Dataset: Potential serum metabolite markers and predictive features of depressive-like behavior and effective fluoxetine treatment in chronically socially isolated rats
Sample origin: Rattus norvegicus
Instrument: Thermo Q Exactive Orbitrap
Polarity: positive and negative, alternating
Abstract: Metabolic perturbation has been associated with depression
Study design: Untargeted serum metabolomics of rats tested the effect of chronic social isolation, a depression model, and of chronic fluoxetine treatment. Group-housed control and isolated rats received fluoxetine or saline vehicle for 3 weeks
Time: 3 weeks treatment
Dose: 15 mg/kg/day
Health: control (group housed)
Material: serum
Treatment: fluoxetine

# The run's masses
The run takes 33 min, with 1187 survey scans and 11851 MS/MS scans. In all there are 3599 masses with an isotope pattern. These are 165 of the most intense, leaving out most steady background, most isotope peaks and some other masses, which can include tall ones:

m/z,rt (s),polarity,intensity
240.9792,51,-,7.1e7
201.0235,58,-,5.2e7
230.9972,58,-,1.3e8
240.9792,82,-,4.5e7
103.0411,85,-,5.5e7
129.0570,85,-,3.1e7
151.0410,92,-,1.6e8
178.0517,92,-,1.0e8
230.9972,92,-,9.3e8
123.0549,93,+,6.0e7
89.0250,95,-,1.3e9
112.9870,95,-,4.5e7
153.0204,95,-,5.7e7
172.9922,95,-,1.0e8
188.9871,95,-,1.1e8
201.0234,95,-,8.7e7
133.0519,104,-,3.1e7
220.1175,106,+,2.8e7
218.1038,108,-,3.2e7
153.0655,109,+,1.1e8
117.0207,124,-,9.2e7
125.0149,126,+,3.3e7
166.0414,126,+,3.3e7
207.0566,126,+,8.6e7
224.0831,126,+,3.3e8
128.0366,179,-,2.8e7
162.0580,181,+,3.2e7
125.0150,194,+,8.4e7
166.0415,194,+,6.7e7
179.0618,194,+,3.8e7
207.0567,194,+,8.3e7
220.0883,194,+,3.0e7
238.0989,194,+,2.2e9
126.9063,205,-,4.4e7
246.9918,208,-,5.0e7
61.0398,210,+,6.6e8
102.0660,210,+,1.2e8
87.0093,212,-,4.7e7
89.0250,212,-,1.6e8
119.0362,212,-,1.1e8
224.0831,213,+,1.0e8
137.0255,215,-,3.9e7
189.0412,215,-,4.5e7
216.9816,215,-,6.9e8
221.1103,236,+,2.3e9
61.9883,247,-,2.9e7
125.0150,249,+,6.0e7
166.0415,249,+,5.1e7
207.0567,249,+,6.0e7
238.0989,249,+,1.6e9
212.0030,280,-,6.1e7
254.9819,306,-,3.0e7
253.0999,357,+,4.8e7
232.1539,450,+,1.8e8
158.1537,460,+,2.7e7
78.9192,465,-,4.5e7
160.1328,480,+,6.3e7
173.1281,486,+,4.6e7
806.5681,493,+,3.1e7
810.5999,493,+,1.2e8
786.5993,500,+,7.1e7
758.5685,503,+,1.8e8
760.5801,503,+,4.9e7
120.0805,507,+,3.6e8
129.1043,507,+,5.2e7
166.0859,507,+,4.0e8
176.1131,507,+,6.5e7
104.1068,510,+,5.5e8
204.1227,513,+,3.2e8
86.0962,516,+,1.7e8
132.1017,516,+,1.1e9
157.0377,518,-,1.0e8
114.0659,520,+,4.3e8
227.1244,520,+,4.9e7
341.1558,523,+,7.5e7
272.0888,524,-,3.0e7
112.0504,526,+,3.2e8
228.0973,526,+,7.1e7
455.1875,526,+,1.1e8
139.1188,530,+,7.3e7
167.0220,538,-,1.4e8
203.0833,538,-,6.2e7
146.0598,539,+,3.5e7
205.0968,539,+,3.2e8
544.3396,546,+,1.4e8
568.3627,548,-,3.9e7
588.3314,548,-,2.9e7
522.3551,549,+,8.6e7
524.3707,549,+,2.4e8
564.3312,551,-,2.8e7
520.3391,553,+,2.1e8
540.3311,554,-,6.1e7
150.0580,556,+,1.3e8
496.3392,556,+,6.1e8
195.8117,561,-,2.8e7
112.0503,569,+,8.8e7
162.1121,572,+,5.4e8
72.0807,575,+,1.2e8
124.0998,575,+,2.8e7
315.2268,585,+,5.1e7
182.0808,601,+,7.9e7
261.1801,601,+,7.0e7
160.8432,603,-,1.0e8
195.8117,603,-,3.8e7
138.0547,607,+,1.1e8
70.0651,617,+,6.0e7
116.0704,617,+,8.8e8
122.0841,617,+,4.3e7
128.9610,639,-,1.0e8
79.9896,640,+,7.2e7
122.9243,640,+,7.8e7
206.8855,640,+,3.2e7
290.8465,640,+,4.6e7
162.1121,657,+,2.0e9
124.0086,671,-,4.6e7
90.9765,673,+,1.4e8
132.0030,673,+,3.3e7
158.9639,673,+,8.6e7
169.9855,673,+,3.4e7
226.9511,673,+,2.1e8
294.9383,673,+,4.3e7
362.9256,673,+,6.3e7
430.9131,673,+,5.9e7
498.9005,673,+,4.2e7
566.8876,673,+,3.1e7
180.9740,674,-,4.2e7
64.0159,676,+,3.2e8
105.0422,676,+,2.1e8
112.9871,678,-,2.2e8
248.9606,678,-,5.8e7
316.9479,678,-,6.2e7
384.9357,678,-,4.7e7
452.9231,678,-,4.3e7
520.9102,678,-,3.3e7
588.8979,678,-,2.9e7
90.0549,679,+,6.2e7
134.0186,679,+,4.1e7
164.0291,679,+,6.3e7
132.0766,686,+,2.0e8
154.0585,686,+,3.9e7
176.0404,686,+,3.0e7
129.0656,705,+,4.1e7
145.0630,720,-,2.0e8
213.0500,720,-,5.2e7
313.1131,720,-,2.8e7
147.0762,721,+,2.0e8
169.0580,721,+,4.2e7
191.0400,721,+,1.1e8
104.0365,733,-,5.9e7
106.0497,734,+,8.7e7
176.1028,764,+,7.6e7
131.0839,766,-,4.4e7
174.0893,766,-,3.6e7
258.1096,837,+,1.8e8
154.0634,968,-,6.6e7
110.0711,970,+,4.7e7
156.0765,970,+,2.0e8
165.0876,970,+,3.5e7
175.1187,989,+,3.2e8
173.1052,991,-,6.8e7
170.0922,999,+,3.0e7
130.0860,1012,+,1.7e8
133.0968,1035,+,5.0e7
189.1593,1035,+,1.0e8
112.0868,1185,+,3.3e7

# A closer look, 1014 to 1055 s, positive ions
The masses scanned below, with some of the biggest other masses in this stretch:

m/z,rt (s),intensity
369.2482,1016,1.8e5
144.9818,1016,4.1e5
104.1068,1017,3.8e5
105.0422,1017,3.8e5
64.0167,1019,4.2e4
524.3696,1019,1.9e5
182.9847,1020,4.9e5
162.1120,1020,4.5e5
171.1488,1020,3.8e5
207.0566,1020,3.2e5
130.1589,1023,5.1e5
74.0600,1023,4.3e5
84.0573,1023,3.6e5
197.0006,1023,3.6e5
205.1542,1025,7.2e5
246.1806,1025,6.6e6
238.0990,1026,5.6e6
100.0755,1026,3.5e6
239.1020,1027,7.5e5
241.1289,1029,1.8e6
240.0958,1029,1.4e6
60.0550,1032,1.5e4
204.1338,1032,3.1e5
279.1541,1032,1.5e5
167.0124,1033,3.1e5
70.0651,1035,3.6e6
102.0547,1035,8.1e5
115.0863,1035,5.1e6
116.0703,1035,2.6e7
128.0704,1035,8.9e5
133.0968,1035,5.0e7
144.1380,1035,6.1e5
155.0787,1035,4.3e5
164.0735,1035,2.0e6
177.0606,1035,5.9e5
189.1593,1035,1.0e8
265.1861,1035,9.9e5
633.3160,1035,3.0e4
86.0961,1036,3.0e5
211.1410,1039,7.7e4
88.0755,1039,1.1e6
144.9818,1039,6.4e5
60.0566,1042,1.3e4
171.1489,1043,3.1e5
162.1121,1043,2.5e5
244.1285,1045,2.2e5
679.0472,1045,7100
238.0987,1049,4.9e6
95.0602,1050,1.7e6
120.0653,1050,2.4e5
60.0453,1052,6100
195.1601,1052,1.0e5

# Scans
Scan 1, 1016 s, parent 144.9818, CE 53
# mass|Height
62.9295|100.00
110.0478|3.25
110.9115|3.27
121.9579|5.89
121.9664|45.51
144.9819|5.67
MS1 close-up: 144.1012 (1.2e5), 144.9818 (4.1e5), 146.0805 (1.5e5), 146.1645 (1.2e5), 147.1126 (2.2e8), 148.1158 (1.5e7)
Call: Likely inorganic or metal-containing ion.

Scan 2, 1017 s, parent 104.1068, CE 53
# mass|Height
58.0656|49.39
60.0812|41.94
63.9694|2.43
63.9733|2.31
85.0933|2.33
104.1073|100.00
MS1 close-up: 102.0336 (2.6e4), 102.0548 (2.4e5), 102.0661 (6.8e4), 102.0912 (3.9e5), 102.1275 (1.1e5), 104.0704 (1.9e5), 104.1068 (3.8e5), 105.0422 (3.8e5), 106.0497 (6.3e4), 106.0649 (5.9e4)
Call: [M]+ of C5H14NO; best candidate, uncertain: Choline, C[N+](C)(C)CCO. Likely class: Organonitrogen compounds.
Chance of each structure for C5H14NO [M]+: 0.66 Choline, C[N+](C)(C)CCO; 0.34 not listed
Peak formulas, by exact mass: 58.0656: C3H8N+ loss of C2H6O; 60.0812: C3H10N+ loss of C2H4O; 104.1073: C5H14NO+ (precursor)

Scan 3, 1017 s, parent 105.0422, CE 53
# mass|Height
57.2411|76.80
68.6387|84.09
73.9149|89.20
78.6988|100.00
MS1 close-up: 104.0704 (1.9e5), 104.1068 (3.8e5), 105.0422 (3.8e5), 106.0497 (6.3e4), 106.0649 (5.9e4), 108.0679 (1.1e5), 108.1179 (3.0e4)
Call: Ion formula C4H6N2Na+; adduct and structure open. Another ion of the same compound would help confirm this. Some main peaks are unassigned, so the spectrum may be mixed.

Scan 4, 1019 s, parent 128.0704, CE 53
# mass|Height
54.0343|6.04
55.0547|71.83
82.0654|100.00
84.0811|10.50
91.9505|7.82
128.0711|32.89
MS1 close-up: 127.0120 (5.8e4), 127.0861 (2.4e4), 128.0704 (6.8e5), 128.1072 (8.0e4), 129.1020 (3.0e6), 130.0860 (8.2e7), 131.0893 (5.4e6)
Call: C6H10NO2+; most likely C6H9NO2 as [M+H]+. No structure assigned.
Chance of each structure for C6H9NO2 [M+H]+: 0.13 4-Methylene-proline, C=C1CNC(C(=O)O)C1; 0.08 4-methyl-2-pyrroline-5-carboxylic acid, CC1C=CNC1C(=O)O; 0.07 2,3,4,5-tetrahydropyridine-2-carboxylic acid, O=C(O)C1CCCC=N1; 0.04 Baikiain, O=C(O)C1CC=CCN1; 0.68 not listed
Peak formulas, by exact mass: 54.0343: C3H4N+ loss of C3H6O2; 55.0547: C4H7+ loss of C2H3NO2; 82.0654: C5H8N+ loss of CH2O2; 84.0811: C5H10N+ loss of CO2; 128.0711: C6H10NO2+ (precursor)

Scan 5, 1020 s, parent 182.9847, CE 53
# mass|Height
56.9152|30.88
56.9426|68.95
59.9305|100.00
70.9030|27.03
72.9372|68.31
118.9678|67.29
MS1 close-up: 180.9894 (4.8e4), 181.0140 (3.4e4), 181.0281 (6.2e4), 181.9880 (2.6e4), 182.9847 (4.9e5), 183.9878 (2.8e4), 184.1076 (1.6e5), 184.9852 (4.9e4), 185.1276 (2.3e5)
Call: Likely inorganic or metal-containing ion.

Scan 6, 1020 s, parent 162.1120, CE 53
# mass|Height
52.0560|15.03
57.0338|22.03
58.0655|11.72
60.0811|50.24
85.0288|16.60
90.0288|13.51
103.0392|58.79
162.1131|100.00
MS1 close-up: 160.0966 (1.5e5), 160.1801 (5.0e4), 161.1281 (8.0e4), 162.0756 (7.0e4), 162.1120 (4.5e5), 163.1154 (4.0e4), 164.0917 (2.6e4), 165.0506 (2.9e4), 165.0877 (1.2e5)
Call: Ion formula C7H16NO3+; adduct and structure open.
Peak formulas, by exact mass: 57.0338: C3H5O+ loss of C4H11NO2; 58.0655: C3H8N+ loss of C4H8O3; 60.0811: C3H10N+ loss of C4H6O3; 85.0288: C4H5O2+; 103.0392: C4H7O3+ loss of C3H9N; 162.1131: C7H16NO3+ (precursor)

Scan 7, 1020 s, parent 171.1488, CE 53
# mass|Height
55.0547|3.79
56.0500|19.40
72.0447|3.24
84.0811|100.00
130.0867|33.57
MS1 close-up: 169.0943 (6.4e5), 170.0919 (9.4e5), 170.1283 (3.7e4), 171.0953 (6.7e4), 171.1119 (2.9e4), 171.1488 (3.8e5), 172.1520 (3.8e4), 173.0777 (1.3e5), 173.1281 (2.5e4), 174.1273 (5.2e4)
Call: C9H19N2O+; most likely C9H18N2O as [M+H]+. No structure assigned.
Chance of each structure for C9H18N2O [M+H]+: 0.22 3-Cyclohexyl-1,1-dimethylurea, CN(C)C(=O)NC1CCCCC1; 0.78 not listed
Peak formulas, by exact mass: 56.0500: C3H6N+ loss of C6H13NO; 84.0811: C5H10N+ loss of C4H9NO

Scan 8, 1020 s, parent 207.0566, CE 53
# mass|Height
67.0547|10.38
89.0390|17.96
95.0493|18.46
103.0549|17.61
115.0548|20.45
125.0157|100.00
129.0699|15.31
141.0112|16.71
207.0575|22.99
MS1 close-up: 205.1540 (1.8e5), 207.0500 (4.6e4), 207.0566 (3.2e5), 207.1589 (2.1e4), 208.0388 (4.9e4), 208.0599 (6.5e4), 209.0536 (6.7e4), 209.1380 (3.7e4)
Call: Ion formula C12H12ClO+; adduct and structure open.
Peak formulas, by exact mass: 67.0547: C5H7+ loss of C7H5ClO; 89.0390: C7H5+ loss of C5H7ClO; 95.0493: C6H7O+ loss of C6H5Cl; 103.0549: C8H7+ loss of C4H5ClO; 115.0548: C9H7+ loss of C3H5ClO; 125.0157: C7H6Cl+ loss of C5H6O; 129.0699: C10H9+ loss of C2H3ClO; 141.0112: C7H6ClO+ loss of C5H6; 207.0575: C12H12ClO+ (precursor)

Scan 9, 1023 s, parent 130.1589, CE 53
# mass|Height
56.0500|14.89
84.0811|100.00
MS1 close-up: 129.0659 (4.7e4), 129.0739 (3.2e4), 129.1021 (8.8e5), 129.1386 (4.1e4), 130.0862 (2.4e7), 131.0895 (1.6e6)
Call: Tentative composition C8H20N+. Some main peaks are unassigned, so the spectrum may be mixed. The spectrum may be mixed.

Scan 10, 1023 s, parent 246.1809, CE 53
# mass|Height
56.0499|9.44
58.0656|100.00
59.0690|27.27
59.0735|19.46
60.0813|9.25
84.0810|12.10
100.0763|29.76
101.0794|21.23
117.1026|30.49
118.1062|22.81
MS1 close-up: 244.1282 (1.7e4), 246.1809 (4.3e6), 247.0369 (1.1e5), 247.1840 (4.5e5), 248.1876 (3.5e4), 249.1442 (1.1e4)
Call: Tentative composition C11H24N3O3+.
Chance of each structure for C11H24N3O3 [M]+: 0.41 C[N+](C)(C)CC(=O)NCCCCC(N)C(=O)O; 0.05 C[N+](C)(C)CC(=O)NC(CCCCN)C(=O)O (in silico); 0.54 not listed
Peak formulas, by exact mass: 56.0499: C3H6N+ loss of C8H18N2O3; 58.0656: C3H8N+ loss of C8H16N2O3; 60.0813: C3H10N+ loss of C8H14N2O3; 84.0810: C5H10N+ loss of C6H14N2O3; 100.0763: C5H10NO+ loss of C6H14N2O2; 117.1026: C5H13N2O+ loss of C6H11NO2

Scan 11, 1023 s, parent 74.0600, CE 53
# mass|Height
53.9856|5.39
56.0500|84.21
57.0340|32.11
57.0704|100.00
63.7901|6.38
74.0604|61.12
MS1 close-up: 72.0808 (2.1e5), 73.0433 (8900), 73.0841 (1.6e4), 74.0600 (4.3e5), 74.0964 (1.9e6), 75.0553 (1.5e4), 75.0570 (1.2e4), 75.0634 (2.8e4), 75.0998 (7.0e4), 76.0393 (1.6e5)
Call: C3H8NO+; most likely C3H7NO as [M+H]+. No structure assigned. The spectrum may be mixed.
Chance of each structure for C3H7NO [M+H]+: 0.51 Aminoacetone, CC(=O)CN; 0.49 not listed
Peak formulas, by exact mass: 56.0500: C3H6N+ loss of H2O; 57.0340: C3H5O+ loss of NH3; 74.0604: C3H8NO+ (precursor)

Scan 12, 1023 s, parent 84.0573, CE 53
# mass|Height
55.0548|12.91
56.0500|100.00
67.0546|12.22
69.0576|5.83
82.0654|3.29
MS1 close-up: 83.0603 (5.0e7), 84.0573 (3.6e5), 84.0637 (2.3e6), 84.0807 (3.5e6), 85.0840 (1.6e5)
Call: No confident match or formula. The spectrum may be mixed.

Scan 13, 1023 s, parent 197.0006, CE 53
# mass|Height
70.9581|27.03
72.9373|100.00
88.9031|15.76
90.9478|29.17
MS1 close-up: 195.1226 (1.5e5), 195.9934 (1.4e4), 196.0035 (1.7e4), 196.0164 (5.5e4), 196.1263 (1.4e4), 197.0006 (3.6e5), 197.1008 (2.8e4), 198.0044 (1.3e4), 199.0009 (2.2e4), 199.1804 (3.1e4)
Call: Reads as iron adduct ion (FeC6H9N2O2+).

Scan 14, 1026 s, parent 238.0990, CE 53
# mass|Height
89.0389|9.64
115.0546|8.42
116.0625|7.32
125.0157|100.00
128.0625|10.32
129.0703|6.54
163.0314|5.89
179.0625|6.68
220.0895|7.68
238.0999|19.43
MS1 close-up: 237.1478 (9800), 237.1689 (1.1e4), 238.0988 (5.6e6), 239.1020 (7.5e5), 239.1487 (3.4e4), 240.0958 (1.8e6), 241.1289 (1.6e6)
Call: Putatively Ketamine (C13H16ClNO, [M+H]+): C1CCCC(=O)C1(NC)c1ccccc1Cl.
Peak formulas, by exact mass: 89.0389: C7H5+ loss of C6H12ClNO; 115.0546: C9H7+ loss of C4H10ClNO; 125.0157: C7H6Cl+ chlorobenzyl; 128.0625: C10H8+•; 129.0703: C10H9+ loss of C3H8ClNO; 163.0314: C10H8Cl+ loss of C3H9NO; 238.0999: C13H17ClNO+ (precursor)

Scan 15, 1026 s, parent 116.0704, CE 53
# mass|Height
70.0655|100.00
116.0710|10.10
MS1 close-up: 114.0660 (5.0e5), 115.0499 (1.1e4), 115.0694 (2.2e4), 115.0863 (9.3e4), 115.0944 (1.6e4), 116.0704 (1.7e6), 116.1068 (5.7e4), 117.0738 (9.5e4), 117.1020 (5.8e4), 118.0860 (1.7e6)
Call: Ion formula C5H10NO2+; adduct and structure open. Likely class: Carboxylic acids and derivatives. May be an in-source fragment.
Peak formulas, by exact mass: 70.0655: C4H8N+ loss of CH2O2; 116.0710: C5H10NO2+ (precursor)

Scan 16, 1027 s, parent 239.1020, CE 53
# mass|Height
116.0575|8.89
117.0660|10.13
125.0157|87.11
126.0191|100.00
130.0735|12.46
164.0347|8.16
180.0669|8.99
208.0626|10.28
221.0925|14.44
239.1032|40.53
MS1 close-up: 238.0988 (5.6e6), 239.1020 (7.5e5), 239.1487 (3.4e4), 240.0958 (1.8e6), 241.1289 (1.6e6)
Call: Ion formula C13H17ClNO+; adduct and structure open. What was isolated is the M+1 isotope of that ion.

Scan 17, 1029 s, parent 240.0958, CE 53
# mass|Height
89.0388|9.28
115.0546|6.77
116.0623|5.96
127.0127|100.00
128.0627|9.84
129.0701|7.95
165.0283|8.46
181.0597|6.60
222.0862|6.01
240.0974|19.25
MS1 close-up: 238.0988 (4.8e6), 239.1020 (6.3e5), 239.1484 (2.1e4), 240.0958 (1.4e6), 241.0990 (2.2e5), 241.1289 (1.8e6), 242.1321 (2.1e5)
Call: Ion formula C13H17ClNO+; adduct and structure open. What was isolated is the M+2 isotope of that ion.

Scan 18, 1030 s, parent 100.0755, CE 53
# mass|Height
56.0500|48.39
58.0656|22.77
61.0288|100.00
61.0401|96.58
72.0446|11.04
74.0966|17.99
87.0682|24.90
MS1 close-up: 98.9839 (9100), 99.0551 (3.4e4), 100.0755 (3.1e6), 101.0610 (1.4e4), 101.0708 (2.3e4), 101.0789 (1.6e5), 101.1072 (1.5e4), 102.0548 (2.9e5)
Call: Ion formula C5H10NO+; adduct and structure open. May be an in-source fragment. Some main peaks are unassigned, so the spectrum may be mixed.

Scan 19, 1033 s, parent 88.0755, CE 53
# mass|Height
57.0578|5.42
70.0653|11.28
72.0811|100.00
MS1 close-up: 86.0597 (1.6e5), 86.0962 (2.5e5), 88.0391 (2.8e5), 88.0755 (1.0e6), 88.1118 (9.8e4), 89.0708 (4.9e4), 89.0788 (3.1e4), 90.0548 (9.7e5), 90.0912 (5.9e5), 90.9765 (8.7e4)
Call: C4H10NO+; most likely C4H9NO as [M+H]+. No structure assigned.

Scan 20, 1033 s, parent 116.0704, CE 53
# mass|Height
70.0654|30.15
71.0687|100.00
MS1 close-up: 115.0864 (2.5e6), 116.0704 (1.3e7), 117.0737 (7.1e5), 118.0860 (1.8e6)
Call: C5H10NO2+; most likely C5H9NO2 as [M+H]+. No structure assigned. Some main peaks are unassigned, so the spectrum may be mixed.

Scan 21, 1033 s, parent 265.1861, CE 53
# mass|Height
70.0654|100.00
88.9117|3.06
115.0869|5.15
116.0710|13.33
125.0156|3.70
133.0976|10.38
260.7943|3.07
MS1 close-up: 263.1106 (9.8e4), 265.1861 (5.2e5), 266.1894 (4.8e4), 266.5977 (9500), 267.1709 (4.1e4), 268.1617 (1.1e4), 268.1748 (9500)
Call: Ion formula C10H25N4O4+; adduct and structure open. Likely class: Carboxylic acids and derivatives.
Peak formulas, by exact mass: 70.0654: C4H8N+ loss of C6H17N3O4; 115.0869: C5H11N2O+ loss of C5H14N2O3; 116.0710: C5H10NO2+ loss of C5H15N3O2; 133.0976: C5H13N2O2+ loss of C5H12N2O2

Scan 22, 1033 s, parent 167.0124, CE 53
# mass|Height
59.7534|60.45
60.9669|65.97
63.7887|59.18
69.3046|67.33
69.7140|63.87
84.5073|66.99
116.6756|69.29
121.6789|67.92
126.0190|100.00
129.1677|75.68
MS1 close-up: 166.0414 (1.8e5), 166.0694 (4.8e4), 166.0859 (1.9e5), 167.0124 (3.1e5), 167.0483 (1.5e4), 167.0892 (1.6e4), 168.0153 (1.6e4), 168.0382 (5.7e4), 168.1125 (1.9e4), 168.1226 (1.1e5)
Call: Likely inorganic or metal-containing ion. A better scan would help confirm this.

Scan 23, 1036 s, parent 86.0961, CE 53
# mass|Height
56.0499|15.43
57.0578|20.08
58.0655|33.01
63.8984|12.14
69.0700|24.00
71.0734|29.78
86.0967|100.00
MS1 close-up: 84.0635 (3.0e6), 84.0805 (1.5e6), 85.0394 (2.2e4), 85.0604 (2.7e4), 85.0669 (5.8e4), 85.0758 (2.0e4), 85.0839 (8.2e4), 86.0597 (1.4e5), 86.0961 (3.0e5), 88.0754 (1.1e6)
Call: Ion formula C5H12N+; adduct and structure open.
Peak formulas, by exact mass: 56.0499: C3H6N+ loss of C2H6; 58.0655: C3H8N+ loss of C2H4; 69.0700: C5H9+ loss of NH3; 86.0967: C5H12N+ (precursor)

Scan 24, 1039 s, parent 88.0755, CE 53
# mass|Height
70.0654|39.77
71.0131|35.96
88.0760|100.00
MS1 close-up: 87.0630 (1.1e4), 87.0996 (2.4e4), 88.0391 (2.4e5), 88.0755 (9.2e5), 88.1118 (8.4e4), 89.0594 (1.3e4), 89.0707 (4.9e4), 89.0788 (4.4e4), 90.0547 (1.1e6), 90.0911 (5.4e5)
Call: C4H10NO+; most likely C4H9NO as [M+H]+. No structure assigned.
Chance of each structure for C4H9NO [M+H]+: 0.17 2-(1-Aziridinyl)ethanol, OCCN1CC1; 0.06 pyrrolidin-3-ol, OC1CCNC1; 0.06 Morpholine, C1COCCN1; 0.04 3-aminobutan-2-one, CC(=O)C(C)N; 0.67 not listed
Peak formulas, by exact mass: 70.0654: C4H8N+ loss of H2O; 88.0760: C4H10NO+ (precursor)

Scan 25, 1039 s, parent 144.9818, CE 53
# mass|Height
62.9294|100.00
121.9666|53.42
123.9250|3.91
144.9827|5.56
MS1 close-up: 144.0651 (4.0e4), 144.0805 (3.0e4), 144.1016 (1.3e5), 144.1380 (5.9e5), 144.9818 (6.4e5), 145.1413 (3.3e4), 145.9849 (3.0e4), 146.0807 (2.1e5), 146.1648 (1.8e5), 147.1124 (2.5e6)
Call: Likely inorganic or metal-containing ion.

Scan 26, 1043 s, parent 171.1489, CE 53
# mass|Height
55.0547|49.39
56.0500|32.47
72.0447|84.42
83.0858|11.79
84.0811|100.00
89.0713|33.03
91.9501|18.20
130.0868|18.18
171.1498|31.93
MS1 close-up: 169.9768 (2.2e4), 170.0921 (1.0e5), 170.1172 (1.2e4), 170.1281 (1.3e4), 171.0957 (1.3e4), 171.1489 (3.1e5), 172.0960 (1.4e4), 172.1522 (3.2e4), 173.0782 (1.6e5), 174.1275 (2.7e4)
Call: C9H19N2O+; most likely C9H18N2O as [M+H]+. No structure assigned.
Peak formulas, by exact mass: 55.0547: C4H7+ loss of C5H12N2O; 56.0500: C3H6N+ loss of C6H13NO; 72.0447: C3H6NO+ loss of C6H13N; 83.0858: C6H11+ loss of C3H8N2O; 84.0811: C5H10N+ loss of C4H9NO; 89.0713: C3H9N2O+ loss of C6H10; 171.1498: C9H19N2O+ (precursor)

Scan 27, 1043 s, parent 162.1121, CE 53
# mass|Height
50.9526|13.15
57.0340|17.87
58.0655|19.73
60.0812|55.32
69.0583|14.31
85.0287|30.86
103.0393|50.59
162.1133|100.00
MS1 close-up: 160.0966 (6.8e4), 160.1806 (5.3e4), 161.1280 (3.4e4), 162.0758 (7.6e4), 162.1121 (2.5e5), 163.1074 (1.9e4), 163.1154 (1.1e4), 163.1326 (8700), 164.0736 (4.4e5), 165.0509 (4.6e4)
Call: Ion formula C7H16NO3+; adduct and structure open.
Peak formulas, by exact mass: 57.0340: C3H5O+ loss of C4H11NO2; 58.0655: C3H8N+ loss of C4H8O3; 60.0812: C3H10N+ loss of C4H6O3; 85.0287: C4H5O2+; 103.0393: C4H7O3+ loss of C3H9N; 162.1133: C7H16NO3+ (precursor)

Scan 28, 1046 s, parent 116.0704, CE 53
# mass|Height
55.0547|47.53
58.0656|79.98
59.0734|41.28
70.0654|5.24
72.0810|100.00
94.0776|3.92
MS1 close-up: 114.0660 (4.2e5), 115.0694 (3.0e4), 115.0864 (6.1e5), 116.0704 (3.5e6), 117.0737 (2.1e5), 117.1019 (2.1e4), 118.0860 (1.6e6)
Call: Ion formula C5H10NO2+; adduct and structure open.
Chance of each structure for C5H10NO2 [M]+: 0.13 C[N+](C)(C)C(=O)C=O (in silico); 0.05 C[N+]1(C)CC1C(=O)O (in silico); 0.04 C[N+](C)(C)C1OC1=O (in silico); 0.04 3,3-dimethyl-1,3-oxazolidin-3-ium-2-one, C[N+]1(C)CCOC1=O; 0.74 not listed
Peak formulas, by exact mass: 55.0547: C4H7+ loss of CH3NO2; 58.0656: C3H8N+ loss of C2H2O2; 70.0654: C4H8N+ loss of CH2O2; 72.0810: C4H10N+ loss of CO2

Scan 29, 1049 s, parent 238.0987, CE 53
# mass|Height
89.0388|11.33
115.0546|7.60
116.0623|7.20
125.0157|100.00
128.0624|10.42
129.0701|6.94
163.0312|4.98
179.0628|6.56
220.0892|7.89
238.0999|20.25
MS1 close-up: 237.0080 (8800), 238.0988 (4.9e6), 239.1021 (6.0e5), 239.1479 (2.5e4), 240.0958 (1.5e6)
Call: Neutral formula C13H16ClNO ([M+H]+); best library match Ketamine, SMILES CNC1(c2ccccc2Cl)CCCCC1=O.
Peak formulas, by exact mass: 89.0388: C7H5+ loss of C6H12ClNO; 115.0546: C9H7+ loss of C4H10ClNO; 125.0157: C7H6Cl+ chlorobenzyl; 128.0624: C10H8+•; 129.0701: C10H9+ loss of C3H8ClNO; 163.0312: C10H8Cl+ loss of C3H9NO; 238.0999: C13H17ClNO+ (precursor)

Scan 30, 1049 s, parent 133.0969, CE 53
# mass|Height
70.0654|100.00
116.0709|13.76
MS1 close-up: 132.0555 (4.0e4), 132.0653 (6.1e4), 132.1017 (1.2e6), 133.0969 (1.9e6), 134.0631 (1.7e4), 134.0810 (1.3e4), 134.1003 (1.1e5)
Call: Likely Ornithine, NCCCC(N)C(=O)O (C5H12N2O2, [M+H]+). Likely class: Carboxylic acids and derivatives.
Chance of each structure for C5H12N2O2 [M+H]+: 0.83 Ornithine, NCCCC(N)C(=O)O; 0.17 not listed
Peak formulas, by exact mass: 70.0654: C4H8N+ loss of CH5NO2; 116.0709: C5H10NO2+ loss of NH3

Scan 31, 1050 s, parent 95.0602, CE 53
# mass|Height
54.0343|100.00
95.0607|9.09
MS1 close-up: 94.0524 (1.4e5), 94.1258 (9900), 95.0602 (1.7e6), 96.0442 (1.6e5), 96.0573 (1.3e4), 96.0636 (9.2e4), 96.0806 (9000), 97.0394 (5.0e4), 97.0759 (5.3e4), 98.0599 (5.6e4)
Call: Ion formula C5H7N2+; adduct and structure open.
Peak formulas, by exact mass: 54.0343: C3H4N+ loss of C2H3N; 95.0607: C5H7N2+ (precursor)

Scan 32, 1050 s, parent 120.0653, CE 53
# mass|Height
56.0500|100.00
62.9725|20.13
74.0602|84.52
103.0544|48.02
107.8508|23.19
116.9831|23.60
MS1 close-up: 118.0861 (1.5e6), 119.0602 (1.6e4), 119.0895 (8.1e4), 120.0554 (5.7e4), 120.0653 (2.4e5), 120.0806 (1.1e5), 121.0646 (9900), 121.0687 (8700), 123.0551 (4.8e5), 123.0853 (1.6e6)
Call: C4H10NO3+; most likely C4H9NO3 as [M+H]+. No structure assigned. Likely class: Carboxylic acids and derivatives.
Chance of each structure for C4H9NO3 [M+H]+: 0.38 threonine, CC(O)C(N)C(=O)O; 0.06 Homoserine, NC(CCO)C(=O)O; 0.56 not listed
Peak formulas, by exact mass: 56.0500: C3H6N+ loss of CH2O2 + H2O; 74.0602: C3H8NO+ loss of CH2O2

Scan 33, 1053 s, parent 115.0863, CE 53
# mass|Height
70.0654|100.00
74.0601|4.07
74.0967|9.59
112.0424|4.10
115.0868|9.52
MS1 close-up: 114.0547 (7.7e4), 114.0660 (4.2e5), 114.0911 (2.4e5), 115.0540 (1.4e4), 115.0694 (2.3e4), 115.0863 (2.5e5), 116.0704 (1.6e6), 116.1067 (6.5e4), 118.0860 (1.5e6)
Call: C5H11N2O+; most likely C5H10N2O as [M+H]+. No structure assigned.
Chance of each structure: 0.21 prolinamide, NC(=O)C1CCCN1 as [M+H]+; 0.11 Ornithine, NCCCC(N)C(=O)O as [M+H-H2O]+; 0.09 3-aminopiperidin-2-one, NC1CCCNC1=O as [M+H]+; 0.59 not listed
Peak formulas, by exact mass: 70.0654: C4H8N+ loss of CH3NO; 74.0601: C3H8NO+ loss of C2H3N; 115.0868: C5H11N2O+ (precursor)

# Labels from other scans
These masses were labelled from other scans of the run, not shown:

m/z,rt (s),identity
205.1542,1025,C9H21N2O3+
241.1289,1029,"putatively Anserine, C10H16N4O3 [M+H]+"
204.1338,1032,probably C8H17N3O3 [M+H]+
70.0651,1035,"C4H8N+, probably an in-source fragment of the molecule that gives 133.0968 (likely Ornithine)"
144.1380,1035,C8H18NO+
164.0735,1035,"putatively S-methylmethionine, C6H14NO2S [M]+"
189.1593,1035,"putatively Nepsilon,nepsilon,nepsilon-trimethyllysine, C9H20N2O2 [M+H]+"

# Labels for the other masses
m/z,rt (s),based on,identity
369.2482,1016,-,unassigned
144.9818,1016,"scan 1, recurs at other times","probably an inorganic or metal-containing ion (perhaps background, or a peak's tail)"
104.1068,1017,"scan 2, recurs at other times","tentatively Choline, C5H14NO [M]+ (perhaps background, or a peak's tail)"
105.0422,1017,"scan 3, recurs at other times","probably C4H6N2Na+ (the spectrum may be mixed) (perhaps background, or a peak's tail)"
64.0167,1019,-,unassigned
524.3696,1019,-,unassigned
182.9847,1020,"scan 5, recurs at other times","probably an inorganic or metal-containing ion (perhaps background, or a peak's tail)"
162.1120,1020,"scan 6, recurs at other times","C7H16NO3+ (perhaps background, or a peak's tail)"
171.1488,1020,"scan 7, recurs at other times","probably C9H18N2O [M+H]+ (perhaps background, or a peak's tail)"
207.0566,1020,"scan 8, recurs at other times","C12H12ClO+ (perhaps background, or a peak's tail)"
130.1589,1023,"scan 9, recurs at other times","tentatively C8H20N+ (the spectrum may be mixed) (perhaps background, or a peak's tail)"
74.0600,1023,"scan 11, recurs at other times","probably C3H7NO [M+H]+ (the spectrum may be mixed) (perhaps background, or a peak's tail)"
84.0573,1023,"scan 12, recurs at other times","unassigned (perhaps background, or a peak's tail)"
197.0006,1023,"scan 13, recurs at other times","probably an iron adduct ion (perhaps background, or a peak's tail)"
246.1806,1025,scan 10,tentatively C11H24N3O3+
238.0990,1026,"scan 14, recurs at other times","putatively Ketamine, C13H16ClNO [M+H]+ (perhaps background, or a peak's tail)"
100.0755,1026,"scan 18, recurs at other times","probably C5H10NO+ (the spectrum may be mixed) (perhaps background, or a peak's tail)"
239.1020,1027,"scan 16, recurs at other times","perhaps an isotope peak of C13H17ClNO+ (perhaps background, or a peak's tail)"
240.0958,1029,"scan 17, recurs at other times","perhaps an isotope peak of C13H17ClNO+ (perhaps background, or a peak's tail)"
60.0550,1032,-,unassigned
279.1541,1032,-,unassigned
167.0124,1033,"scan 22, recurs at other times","probably an inorganic or metal-containing ion (perhaps background, or a peak's tail)"
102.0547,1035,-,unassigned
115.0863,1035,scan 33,probably C5H10N2O [M+H]+
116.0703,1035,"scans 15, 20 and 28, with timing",probably [M+H-NH3]+ of the molecule that gives 133.0968 (likely Ornithine)
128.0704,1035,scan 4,probably C6H9NO2 [M+H]+
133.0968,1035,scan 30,"likely Ornithine, C5H12N2O2 [M+H]+"
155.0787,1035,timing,probably [M+Na]+ of the molecule that gives 133.0968 (likely Ornithine)
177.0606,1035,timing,probably [M+2Na-H]+ of the molecule that gives 133.0968 (likely Ornithine)
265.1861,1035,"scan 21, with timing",probably [2M+H]+ of the molecule that gives 133.0968 (likely Ornithine)
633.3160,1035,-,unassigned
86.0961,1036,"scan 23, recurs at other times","C5H12N+ (perhaps background, or a peak's tail)"
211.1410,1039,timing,"probably [M+Na]+ of the molecule that gives 189.1593 (putatively Nepsilon,nepsilon,nepsilon-trimethyllysine)"
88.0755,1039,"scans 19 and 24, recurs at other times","probably C4H9NO [M+H]+ (perhaps background, or a peak's tail)"
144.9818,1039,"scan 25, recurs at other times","probably an inorganic or metal-containing ion (perhaps background, or a peak's tail)"
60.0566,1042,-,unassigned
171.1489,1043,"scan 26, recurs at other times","probably C9H18N2O [M+H]+ (perhaps background, or a peak's tail)"
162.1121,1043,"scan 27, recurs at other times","C7H16NO3+ (perhaps background, or a peak's tail)"
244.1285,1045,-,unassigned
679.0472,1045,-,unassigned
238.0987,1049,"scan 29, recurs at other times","putatively Ketamine, C13H16ClNO [M+H]+ (perhaps background, or a peak's tail)"
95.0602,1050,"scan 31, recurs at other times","C5H7N2+ (perhaps background, or a peak's tail)"
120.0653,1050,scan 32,probably C4H9NO3 [M+H]+
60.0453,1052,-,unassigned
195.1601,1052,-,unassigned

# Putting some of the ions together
- At 1035 s, 6 masses probably come from one molecule, likely Ornithine (C5H12N2O2): 133.0968 [M+H]+, 155.0787 [M+Na]+, 177.0606 [M+2Na-H]+, 265.1861 [2M+H]+, 116.0703 [M+H-NH3]+ and 70.0651 fragment.
- At 1035 s, 2 masses probably come from one molecule, putatively Nepsilon,nepsilon,nepsilon-trimethyllysine (C9H20N2O2): 189.1593 [M+H]+ and 211.1410 [M+Na]+.